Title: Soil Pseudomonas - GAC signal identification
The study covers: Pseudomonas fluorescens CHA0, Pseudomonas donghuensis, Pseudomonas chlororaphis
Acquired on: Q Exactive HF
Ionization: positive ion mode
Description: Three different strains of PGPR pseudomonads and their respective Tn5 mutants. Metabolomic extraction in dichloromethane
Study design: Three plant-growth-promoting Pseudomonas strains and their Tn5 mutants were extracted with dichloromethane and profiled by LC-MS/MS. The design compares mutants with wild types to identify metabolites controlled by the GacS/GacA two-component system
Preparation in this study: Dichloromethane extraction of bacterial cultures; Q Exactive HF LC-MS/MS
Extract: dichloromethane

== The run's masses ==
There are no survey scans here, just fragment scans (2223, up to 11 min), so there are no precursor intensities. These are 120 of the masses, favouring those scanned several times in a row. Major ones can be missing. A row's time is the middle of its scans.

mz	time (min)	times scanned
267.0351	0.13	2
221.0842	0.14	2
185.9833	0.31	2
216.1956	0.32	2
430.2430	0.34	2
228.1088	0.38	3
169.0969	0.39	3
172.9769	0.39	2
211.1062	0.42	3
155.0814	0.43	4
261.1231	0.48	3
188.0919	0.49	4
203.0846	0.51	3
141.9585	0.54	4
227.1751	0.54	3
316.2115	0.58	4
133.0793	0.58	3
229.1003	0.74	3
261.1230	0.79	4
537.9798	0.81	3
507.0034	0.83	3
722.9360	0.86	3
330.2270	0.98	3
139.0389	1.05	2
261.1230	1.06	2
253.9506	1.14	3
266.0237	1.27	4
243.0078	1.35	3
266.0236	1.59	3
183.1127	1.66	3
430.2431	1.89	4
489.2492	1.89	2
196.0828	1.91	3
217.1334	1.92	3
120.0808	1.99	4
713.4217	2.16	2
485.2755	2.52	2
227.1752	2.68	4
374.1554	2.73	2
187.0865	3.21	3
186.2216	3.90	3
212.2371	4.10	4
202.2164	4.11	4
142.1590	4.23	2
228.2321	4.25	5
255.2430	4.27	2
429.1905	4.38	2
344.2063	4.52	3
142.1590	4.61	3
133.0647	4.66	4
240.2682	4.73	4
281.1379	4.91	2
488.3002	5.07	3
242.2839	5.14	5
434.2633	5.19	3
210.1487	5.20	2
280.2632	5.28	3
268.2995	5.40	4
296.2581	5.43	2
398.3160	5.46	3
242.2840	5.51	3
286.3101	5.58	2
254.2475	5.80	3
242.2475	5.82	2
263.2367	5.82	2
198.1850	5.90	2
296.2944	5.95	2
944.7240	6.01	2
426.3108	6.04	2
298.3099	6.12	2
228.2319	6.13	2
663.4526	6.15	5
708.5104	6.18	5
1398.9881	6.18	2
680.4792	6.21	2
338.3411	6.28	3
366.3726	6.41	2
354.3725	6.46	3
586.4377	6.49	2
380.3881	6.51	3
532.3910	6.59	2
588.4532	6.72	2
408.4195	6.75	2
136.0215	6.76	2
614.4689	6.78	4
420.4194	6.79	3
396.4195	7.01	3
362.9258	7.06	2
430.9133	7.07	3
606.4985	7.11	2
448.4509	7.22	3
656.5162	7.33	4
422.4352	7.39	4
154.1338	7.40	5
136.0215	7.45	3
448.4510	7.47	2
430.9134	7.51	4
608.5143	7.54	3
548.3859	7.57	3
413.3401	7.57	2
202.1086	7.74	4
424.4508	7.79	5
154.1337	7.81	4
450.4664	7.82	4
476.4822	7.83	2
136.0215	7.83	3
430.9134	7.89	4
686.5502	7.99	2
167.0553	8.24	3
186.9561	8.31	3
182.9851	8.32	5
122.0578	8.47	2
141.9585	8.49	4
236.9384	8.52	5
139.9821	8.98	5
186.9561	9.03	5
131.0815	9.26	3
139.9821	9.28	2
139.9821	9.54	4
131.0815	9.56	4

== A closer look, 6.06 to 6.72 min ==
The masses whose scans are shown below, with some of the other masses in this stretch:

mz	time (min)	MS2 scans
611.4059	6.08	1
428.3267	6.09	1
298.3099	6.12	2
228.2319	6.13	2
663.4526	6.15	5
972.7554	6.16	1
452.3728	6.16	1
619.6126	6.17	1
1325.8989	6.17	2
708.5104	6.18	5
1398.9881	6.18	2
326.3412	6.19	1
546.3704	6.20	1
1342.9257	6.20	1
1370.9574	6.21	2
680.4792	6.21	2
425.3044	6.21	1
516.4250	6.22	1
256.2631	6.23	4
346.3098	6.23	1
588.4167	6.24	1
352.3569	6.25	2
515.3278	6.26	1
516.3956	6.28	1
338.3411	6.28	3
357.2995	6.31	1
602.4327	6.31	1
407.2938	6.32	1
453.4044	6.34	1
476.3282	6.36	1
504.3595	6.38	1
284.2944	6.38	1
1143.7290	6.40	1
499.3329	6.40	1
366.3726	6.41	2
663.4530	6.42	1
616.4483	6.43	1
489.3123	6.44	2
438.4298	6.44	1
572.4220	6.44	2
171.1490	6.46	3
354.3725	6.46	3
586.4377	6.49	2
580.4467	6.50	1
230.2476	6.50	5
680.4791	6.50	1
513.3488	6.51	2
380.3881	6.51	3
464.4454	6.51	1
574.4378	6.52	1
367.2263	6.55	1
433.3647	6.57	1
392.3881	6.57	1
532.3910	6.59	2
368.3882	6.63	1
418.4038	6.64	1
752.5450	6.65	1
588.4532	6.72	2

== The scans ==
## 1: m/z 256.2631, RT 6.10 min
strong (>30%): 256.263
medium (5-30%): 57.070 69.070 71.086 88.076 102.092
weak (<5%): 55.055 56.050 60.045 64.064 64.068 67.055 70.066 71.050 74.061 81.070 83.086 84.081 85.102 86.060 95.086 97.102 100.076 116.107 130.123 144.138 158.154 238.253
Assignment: Likely Palmitamide, CCCCCCCCCCCCCCCC(N)=O or a close isomer (C16H33NO, [M+H]+). Class: Fatty Acyls.
Peak assignments:
  256.263 precursor
  238.253 C16H32N+
  158.154 C9H20NO+
  144.138 C8H18NO+
  130.123 C7H16NO+
  116.107 C6H14NO+
  102.092 C5H12NO+
  100.076 C5H10NO+
  97.102 C7H13+
  95.086 C7H11+
  88.076 C4H10NO+
  86.060 C4H8NO+
  85.102 C6H13+
  84.081 C5H10N+
  83.086 C6H11+
  81.070 C6H9+
  74.061 C3H8NO+
  71.086 C5H11+
  71.050 C4H7O+
  70.066 C4H8N+
  69.070 C5H9+
  67.055 C5H7+
  60.045 C2H6NO+
  57.070 C4H9+
  56.050 C3H6N+
  55.055 C4H7+

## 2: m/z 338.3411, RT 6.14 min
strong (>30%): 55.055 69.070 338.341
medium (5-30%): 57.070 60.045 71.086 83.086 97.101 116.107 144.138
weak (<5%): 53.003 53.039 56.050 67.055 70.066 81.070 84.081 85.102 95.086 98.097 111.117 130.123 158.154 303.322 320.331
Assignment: Likely formula C22H43NO ([M+H]+, ion C22H44NO+).
Peak assignments:
  338.341 precursor
  144.138 C8H18NO+
  116.107 C6H14NO+
  111.117 C8H15+
  97.101 C7H13+
  84.081 C5H10N+
  83.086 C6H11+
  71.086 C5H11+
  70.066 C4H8N+
  69.070 C5H9+
  60.045 C2H6NO+
  57.070 C4H9+
  55.055 C4H7+

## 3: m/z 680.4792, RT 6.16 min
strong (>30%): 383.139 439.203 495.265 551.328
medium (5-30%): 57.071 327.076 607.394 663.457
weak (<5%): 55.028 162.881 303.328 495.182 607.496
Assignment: Likely Tris(2,4-di-tert-butylphenyl)phosphate, CC(C)(C)c1ccc(OP(=O)(Oc2ccc(C(C)(C)C)cc2C(C)(C)C)Oc2ccc(C(C)(C)C)cc2C(C)(C)C)c(C(C)(C)C)c1 (C42H63O4P, [M+NH4]+). Class: Organic phosphoric acids and derivatives.
Peak assignments:
  551.328 C34H48O4P+
  495.265 C30H40O4P+
  439.203 C26H32O4P+
  57.071 C4H9+ from *C(C)(C)C
Candidates for C42H63O4P [M+NH4]+, with the chance of each:
  83% Tris(2,4-di-tert-butylphenyl)phosphate, CC(C)(C)c1ccc(OP(=O)(Oc2ccc(C(C)(C)C)cc2C(C)(C)C)Oc2ccc(C(C)(C)C)cc2C(C)(C)C)c(C(C)(C)C)c1
  17% none of these

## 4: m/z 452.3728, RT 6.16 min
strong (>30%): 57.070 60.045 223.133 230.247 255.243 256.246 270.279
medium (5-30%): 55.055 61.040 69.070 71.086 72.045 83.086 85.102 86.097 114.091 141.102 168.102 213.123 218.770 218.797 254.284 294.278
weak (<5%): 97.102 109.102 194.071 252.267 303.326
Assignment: Best ion formula, uncertain: C27H50NO4+.
Peak assignments:
  270.279 C17H36NO+
  254.284 C17H36N+
  230.247 C14H32NO+
  223.133 C13H19O3+
  168.102 C9H14NO2+
  114.091 C6H12NO+
  97.102 C7H13+
  86.097 C5H12N+
  85.102 C6H13+
  83.086 C6H11+
  72.045 C3H6NO+
  71.086 C5H11+
  69.070 C5H9+
  60.045 C2H6NO+
  57.070 C4H9+
  55.055 C4H7+

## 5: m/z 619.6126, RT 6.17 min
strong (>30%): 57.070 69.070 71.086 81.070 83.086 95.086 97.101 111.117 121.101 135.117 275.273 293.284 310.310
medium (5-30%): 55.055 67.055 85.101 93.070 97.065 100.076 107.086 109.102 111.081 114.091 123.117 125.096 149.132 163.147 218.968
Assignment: Ion formula C40H79N2O2+; adduct and structure open.
Peak assignments:
  310.310 C20H40NO+
  293.284 C20H37O+
  275.273 C20H35+
  149.132 C11H17+
  135.117 C10H15+
  125.096 C8H13O+
  123.117 C9H15+
  121.101 C9H13+
  114.091 C6H12NO+
  111.117 C8H15+
  111.081 C7H11O+
  109.102 C8H13+
  107.086 C8H11+
  100.076 C5H10NO+
  97.101 C7H13+
  97.065 C6H9O+
  95.086 C7H11+
  93.070 C7H9+
  85.101 C6H13+
  83.086 C6H11+
  81.070 C6H9+
  71.086 C5H11+
  69.070 C5H9+
  67.055 C5H7+
  57.070 C4H9+
  55.055 C4H7+

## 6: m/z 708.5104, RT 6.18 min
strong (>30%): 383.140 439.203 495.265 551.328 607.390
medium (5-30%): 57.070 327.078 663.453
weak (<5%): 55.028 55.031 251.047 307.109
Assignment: Formula candidates: C44H71NO4P+ 0.13.

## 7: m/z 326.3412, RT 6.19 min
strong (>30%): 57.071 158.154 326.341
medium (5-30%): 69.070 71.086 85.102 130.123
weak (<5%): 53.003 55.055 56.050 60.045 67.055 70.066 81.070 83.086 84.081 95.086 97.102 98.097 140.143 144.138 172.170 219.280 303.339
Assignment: Likely formula C21H43NO ([M+H]+, ion C21H44NO+).
Peak assignments:
  326.341 precursor
  172.170 C10H22NO+
  158.154 C9H20NO+
  130.123 C7H16NO+
  97.102 C7H13+
  85.102 C6H13+
  84.081 C5H10N+
  83.086 C6H11+
  81.070 C6H9+
  71.086 C5H11+
  70.066 C4H8N+
  69.070 C5H9+
  60.045 C2H6NO+
  57.071 C4H9+
  55.055 C4H7+

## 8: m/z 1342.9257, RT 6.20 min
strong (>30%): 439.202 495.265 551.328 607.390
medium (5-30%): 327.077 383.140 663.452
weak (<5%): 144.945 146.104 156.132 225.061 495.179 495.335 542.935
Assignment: Comes out with scan 3, and the two masses fit one molecule, C42H63O4P, as [M+NH4]+ there and [2M+NH4]+ here. Likely Tris(2,4-di-tert-butylphenyl)phosphate, CC(C)(C)c1ccc(OP(=O)(Oc2ccc(C(C)(C)C)cc2C(C)(C)C)Oc2ccc(C(C)(C)C)cc2C(C)(C)C)c(C(C)(C)C)c1 (C42H63O4P, [2M+NH4]+). Class: Organic phosphoric acids and derivatives. Another ion of the same compound would help confirm this.
Peak assignments:
  383.140 C22H24O4P+
  327.077 C18H16O4P+

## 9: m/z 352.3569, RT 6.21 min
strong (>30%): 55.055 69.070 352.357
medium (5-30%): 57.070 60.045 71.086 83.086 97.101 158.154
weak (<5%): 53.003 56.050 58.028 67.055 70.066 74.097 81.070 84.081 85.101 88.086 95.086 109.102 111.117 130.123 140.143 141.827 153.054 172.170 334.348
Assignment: Likely formula C23H45NO ([M+H]+, ion C23H46NO+).
Peak assignments:
  352.357 precursor
  172.170 C10H22NO+
  158.154 C9H20NO+
  97.101 C7H13+
  84.081 C5H10N+
  83.086 C6H11+
  81.070 C6H9+
  71.086 C5H11+
  70.066 C4H8N+
  69.070 C5H9+
  67.055 C5H7+
  60.045 C2H6NO+
  57.070 C4H9+
  55.055 C4H7+

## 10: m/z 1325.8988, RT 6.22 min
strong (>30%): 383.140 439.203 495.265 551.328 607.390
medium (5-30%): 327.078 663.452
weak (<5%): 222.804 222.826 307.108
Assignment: Comes out with scan 3, and together they fit one molecule, C42H63O4P, as [M+NH4]+ there and [2M+H]+ here. [2M+H]+ of C42H63O4P; best candidate, uncertain: Tris(2,4-di-tert-butylphenyl)phosphate, CC(C)(C)c1ccc(OP(=O)(Oc2ccc(C(C)(C)C)cc2C(C)(C)C)Oc2ccc(C(C)(C)C)cc2C(C)(C)C)c(C(C)(C)C)c1. Another ion of the same compound would help confirm this.
Peak assignments:
  439.203 C26H32O4P+
  383.140 C22H24O4P+
  327.078 C18H16O4P+

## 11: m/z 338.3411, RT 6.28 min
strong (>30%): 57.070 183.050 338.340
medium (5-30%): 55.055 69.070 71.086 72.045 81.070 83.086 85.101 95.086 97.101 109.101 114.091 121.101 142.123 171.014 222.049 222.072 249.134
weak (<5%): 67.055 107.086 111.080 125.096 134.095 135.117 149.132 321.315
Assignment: Best ion formula, uncertain: C22H44NO+.
Peak assignments:
  338.340 precursor
  321.315 C22H41O+
  149.132 C11H17+
  142.123 C8H16NO+
  135.117 C10H15+
  125.096 C8H13O+
  121.101 C9H13+
  114.091 C6H12NO+
  111.080 C7H11O+
  109.101 C8H13+
  107.086 C8H11+
  97.101 C7H13+
  95.086 C7H11+
  85.101 C6H13+
  83.086 C6H11+
  81.070 C6H9+
  72.045 C3H6NO+
  71.086 C5H11+
  69.070 C5H9+
  67.055 C5H7+
  57.070 C4H9+
  55.055 C4H7+

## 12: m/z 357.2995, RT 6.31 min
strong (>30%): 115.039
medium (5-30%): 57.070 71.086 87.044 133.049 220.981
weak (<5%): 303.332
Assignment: Likely formula C21H40O4 ([M+H]+, ion C21H41O4+). Class: Fatty Acyls.
Peak assignments:
  133.049 C5H9O4+
  115.039 C5H7O3+
  87.044 C4H7O2+
  71.086 C5H11+
  57.070 C4H9+
Candidates for C21H40O4 [M+H]+, with the chance of each:
  14% bis(2-ethylhexyl) pentanedioate, CCCCC(CC)COC(=O)CCCC(=O)OCC(CC)CCCC
  3% bis(2-ethylhexyl) 2-methylbutanedioate, CCCCC(CC)COC(=O)CC(C)C(=O)OCC(CC)CCCC
  83% none of these

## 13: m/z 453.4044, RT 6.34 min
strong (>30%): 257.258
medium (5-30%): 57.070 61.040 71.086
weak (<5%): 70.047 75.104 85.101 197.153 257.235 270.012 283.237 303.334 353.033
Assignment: Formula candidates: C27H53N2O3+ 0.62. Top candidate: [M+H]+ of C27H52N2O3. Under C27H53N2O3+: fragment formulas: 257.258 C15H33N2O+, 71.086 C5H11+, 57.070 C4H9+.

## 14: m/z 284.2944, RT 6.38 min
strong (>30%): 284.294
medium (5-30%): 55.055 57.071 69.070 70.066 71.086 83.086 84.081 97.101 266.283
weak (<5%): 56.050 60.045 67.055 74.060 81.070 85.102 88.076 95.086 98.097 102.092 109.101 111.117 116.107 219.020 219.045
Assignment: Likely formula C18H37NO ([M+H]+, ion C18H38NO+).
Peak assignments:
  284.294 precursor
  111.117 C8H15+
  109.101 C8H13+
  102.092 C5H12NO+
  98.097 C6H12N+
  97.101 C7H13+
  95.086 C7H11+
  88.076 C4H10NO+
  85.102 C6H13+
  84.081 C5H10N+
  83.086 C6H11+
  81.070 C6H9+
  74.060 C3H8NO+
  71.086 C5H11+
  70.066 C4H8N+
  69.070 C5H9+
  67.055 C5H7+
  57.071 C4H9+
  56.050 C3H6N+
  55.055 C4H7+
Candidates for C18H37NO [M+H]+, with the chance of each:
  18% N-octadecylidenehydroxylamine, CCCCCCCCCCCCCCCCCC=NO
  82% none of these

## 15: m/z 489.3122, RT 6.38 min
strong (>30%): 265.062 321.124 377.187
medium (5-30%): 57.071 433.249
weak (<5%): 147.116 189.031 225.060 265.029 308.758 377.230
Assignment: Likely formula C29H45O4P ([M+H]+, ion C29H46O4P+). Class: Organic phosphoric acids and derivatives.
Peak assignments:
  377.187 C21H30O4P+
  321.124 C17H22O4P+
  265.062 C13H14O4P+
  57.071 C4H9+

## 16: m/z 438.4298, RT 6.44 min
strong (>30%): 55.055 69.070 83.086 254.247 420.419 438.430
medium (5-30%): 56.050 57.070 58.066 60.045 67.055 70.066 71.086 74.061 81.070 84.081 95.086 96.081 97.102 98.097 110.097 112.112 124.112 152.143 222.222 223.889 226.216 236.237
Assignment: Ion formula C28H56NO2+; adduct and structure open.
Peak assignments:
  438.430 precursor
  420.419 C28H54NO+
  254.247 C16H32NO+
  236.237 C16H30N+
  226.216 C14H28NO+
  222.222 C15H28N+
  152.143 C10H18N+
  124.112 C8H14N+
  112.112 C7H14N+
  110.097 C7H12N+
  98.097 C6H12N+
  97.102 C7H13+
  96.081 C6H10N+
  95.086 C7H11+
  84.081 C5H10N+
  83.086 C6H11+
  81.070 C6H9+
  74.061 C3H8NO+
  71.086 C5H11+
  70.066 C4H8N+
  69.070 C5H9+
  67.055 C5H7+
  60.045 C2H6NO+
  58.066 C3H8N+
  57.070 C4H9+
  56.050 C3H6N+
  55.055 C4H7+

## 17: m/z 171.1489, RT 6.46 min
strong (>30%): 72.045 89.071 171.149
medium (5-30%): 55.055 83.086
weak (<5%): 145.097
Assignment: Likely formula C9H18N2O ([M+H]+, ion C9H19N2O+).
Peak assignments:
  171.149 precursor
  89.071 C3H9N2O+
  83.086 C6H11+
  72.045 C3H6NO+
  55.055 C4H7+
Candidates for C9H18N2O [M+H]+, with the chance of each:
  28% 3-Cyclohexyl-1,1-dimethylurea, CN(C)C(=O)NC1CCCCC1
  72% none of these

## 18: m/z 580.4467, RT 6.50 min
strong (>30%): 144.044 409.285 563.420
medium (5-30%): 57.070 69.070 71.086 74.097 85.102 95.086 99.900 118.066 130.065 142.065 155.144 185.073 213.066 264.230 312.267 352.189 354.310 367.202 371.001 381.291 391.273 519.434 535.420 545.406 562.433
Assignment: Best ion formula, uncertain: C36H58N3O3+.
Peak assignments:
  563.420 C36H55N2O3+
  409.285 C26H37N2O2+
  381.291 C25H37N2O+
  367.202 C22H27N2O3+
  213.066 C12H9N2O2+
  155.144 C10H19O+
  144.044 C9H6NO+
  142.065 C10H8N+
  130.065 C9H8N+
  118.066 C8H8N+
  95.086 C7H11+
  85.102 C6H13+
  74.097 C4H12N+
  71.086 C5H11+
  69.070 C5H9+
  57.070 C4H9+

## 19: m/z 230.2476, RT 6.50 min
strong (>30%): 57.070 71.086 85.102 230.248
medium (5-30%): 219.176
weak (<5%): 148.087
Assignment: Ion formula C14H32NO+; adduct and structure open.
Peak assignments:
  230.248 precursor
  85.102 C6H13+
  71.086 C5H11+
  57.070 C4H9+

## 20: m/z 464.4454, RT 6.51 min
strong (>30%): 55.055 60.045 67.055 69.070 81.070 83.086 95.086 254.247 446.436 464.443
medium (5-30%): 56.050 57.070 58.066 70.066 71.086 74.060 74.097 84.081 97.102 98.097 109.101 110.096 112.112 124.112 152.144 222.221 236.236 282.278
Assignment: Neutral losses: H2O to 446.436. Small ions: 152.144 C10H18N+, 124.112 C8H14N+, 112.112 C7H14N+, 110.096 C7H12N+, 109.101 C8H13+, 98.097 C6H12N+, 97.102 C7H13+, 95.086 C7H11+, 84.081 C5H10N+, 83.086 C6H11+, 81.070 C6H9+, 74.060 C3H8NO+, 71.086 C5H11+, 70.066 C4H8N+, 58.066 C3H8N+.

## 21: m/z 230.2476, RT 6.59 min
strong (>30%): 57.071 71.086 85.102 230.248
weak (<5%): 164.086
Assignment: Ion formula C14H32NO+; adduct and structure open.
Peak assignments:
  230.248 precursor
  85.102 C6H13+
  71.086 C5H11+
  57.071 C4H9+

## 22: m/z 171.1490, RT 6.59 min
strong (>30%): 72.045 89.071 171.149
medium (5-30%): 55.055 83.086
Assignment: Likely formula C9H18N2O ([M+H]+, ion C9H19N2O+).
Peak assignments:
  171.149 precursor
  89.071 C3H9N2O+
  83.086 C6H11+
  72.045 C3H6NO+
  55.055 C4H7+
Candidates for C9H18N2O [M+H]+, with the chance of each:
  28% 3-Cyclohexyl-1,1-dimethylurea, CN(C)C(=O)NC1CCCCC1
  72% none of these

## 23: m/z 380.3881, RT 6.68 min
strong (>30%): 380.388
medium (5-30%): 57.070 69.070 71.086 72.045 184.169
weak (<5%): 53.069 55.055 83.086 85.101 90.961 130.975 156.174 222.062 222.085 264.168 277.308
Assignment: Ion formula C25H50NO+; adduct and structure open.
Peak assignments:
  380.388 precursor
  184.169 C11H22NO+
  85.101 C6H13+
  83.086 C6H11+
  72.045 C3H6NO+
  71.086 C5H11+
  69.070 C5H9+
  57.070 C4H9+
  55.055 C4H7+

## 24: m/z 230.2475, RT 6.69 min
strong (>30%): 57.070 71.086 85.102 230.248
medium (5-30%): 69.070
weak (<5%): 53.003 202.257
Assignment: Ion formula C14H32NO+; adduct and structure open.
Peak assignments:
  230.248 precursor
  85.102 C6H13+
  71.086 C5H11+
  69.070 C5H9+
  57.070 C4H9+

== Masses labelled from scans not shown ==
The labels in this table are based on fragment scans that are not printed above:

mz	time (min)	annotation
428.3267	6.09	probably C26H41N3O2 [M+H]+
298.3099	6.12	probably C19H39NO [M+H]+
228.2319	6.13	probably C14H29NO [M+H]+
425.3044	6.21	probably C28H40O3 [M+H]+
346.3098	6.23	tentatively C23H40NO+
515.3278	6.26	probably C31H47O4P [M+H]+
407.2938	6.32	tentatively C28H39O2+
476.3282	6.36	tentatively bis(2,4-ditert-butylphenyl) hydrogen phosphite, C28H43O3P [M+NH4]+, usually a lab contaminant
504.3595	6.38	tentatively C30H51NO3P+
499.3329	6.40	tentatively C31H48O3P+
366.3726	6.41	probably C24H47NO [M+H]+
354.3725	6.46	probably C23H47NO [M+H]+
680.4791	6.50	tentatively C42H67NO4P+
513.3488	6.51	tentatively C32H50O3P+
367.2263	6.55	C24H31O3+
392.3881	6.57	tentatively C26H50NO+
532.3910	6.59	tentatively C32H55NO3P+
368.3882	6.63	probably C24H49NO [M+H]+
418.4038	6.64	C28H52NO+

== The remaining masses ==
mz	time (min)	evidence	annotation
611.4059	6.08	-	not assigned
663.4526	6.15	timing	probably [M+H]+ of the molecule that gives 680.4792 (likely Tris(2,4-di-tert-butylphenyl)phosphate), usually a lab contaminant
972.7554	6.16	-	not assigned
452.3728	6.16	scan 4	tentatively C27H50NO4+
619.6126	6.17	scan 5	C40H79N2O2+
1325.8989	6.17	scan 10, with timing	probably [2M+H]+ of the molecule that gives 680.4792 (likely Tris(2,4-di-tert-butylphenyl)phosphate), usually a lab contaminant
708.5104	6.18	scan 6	not assigned
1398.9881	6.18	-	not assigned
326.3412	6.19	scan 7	probably C21H43NO [M+H]+
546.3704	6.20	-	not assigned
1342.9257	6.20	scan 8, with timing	probably [2M+NH4]+ of the molecule that gives 680.4792 (likely Tris(2,4-di-tert-butylphenyl)phosphate), usually a lab contaminant
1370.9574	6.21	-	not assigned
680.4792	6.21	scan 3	likely Tris(2,4-di-tert-butylphenyl)phosphate, C42H63O4P [M+NH4]+, usually a lab contaminant
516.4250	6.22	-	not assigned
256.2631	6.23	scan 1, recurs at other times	likely Palmitamide or an isomer, C16H33NO [M+H]+, usually a lab contaminant (perhaps background, or a peak's tail)
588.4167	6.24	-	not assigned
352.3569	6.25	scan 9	probably C23H45NO [M+H]+
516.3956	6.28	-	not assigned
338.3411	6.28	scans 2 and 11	probably C22H43NO [M+H]+
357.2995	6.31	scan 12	probably C21H40O4 [M+H]+
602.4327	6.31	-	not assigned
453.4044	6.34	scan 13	not assigned
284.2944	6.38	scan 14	probably C18H37NO [M+H]+
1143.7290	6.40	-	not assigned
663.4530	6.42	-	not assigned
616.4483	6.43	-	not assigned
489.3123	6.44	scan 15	probably C29H45O4P [M+H]+
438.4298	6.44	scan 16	C28H56NO2+
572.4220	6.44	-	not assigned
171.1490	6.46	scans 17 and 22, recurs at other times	probably C9H18N2O [M+H]+ (perhaps background, or a peak's tail)
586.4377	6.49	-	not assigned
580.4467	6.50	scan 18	tentatively C36H58N3O3+
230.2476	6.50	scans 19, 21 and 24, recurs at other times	C14H32NO+ (perhaps background, or a peak's tail)
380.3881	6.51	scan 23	C25H50NO+
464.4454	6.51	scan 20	not assigned
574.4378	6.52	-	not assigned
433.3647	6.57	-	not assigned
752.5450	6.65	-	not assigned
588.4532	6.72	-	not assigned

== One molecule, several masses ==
- At 6.21 min, 4 masses probably come from one molecule, likely Tris(2,4-di-tert-butylphenyl)phosphate (C42H63O4P), usually a lab contaminant: 680.4792 [M+NH4]+, 663.4526 [M+H]+, 1325.8989 [2M+H]+ and 1342.9257 [2M+NH4]+.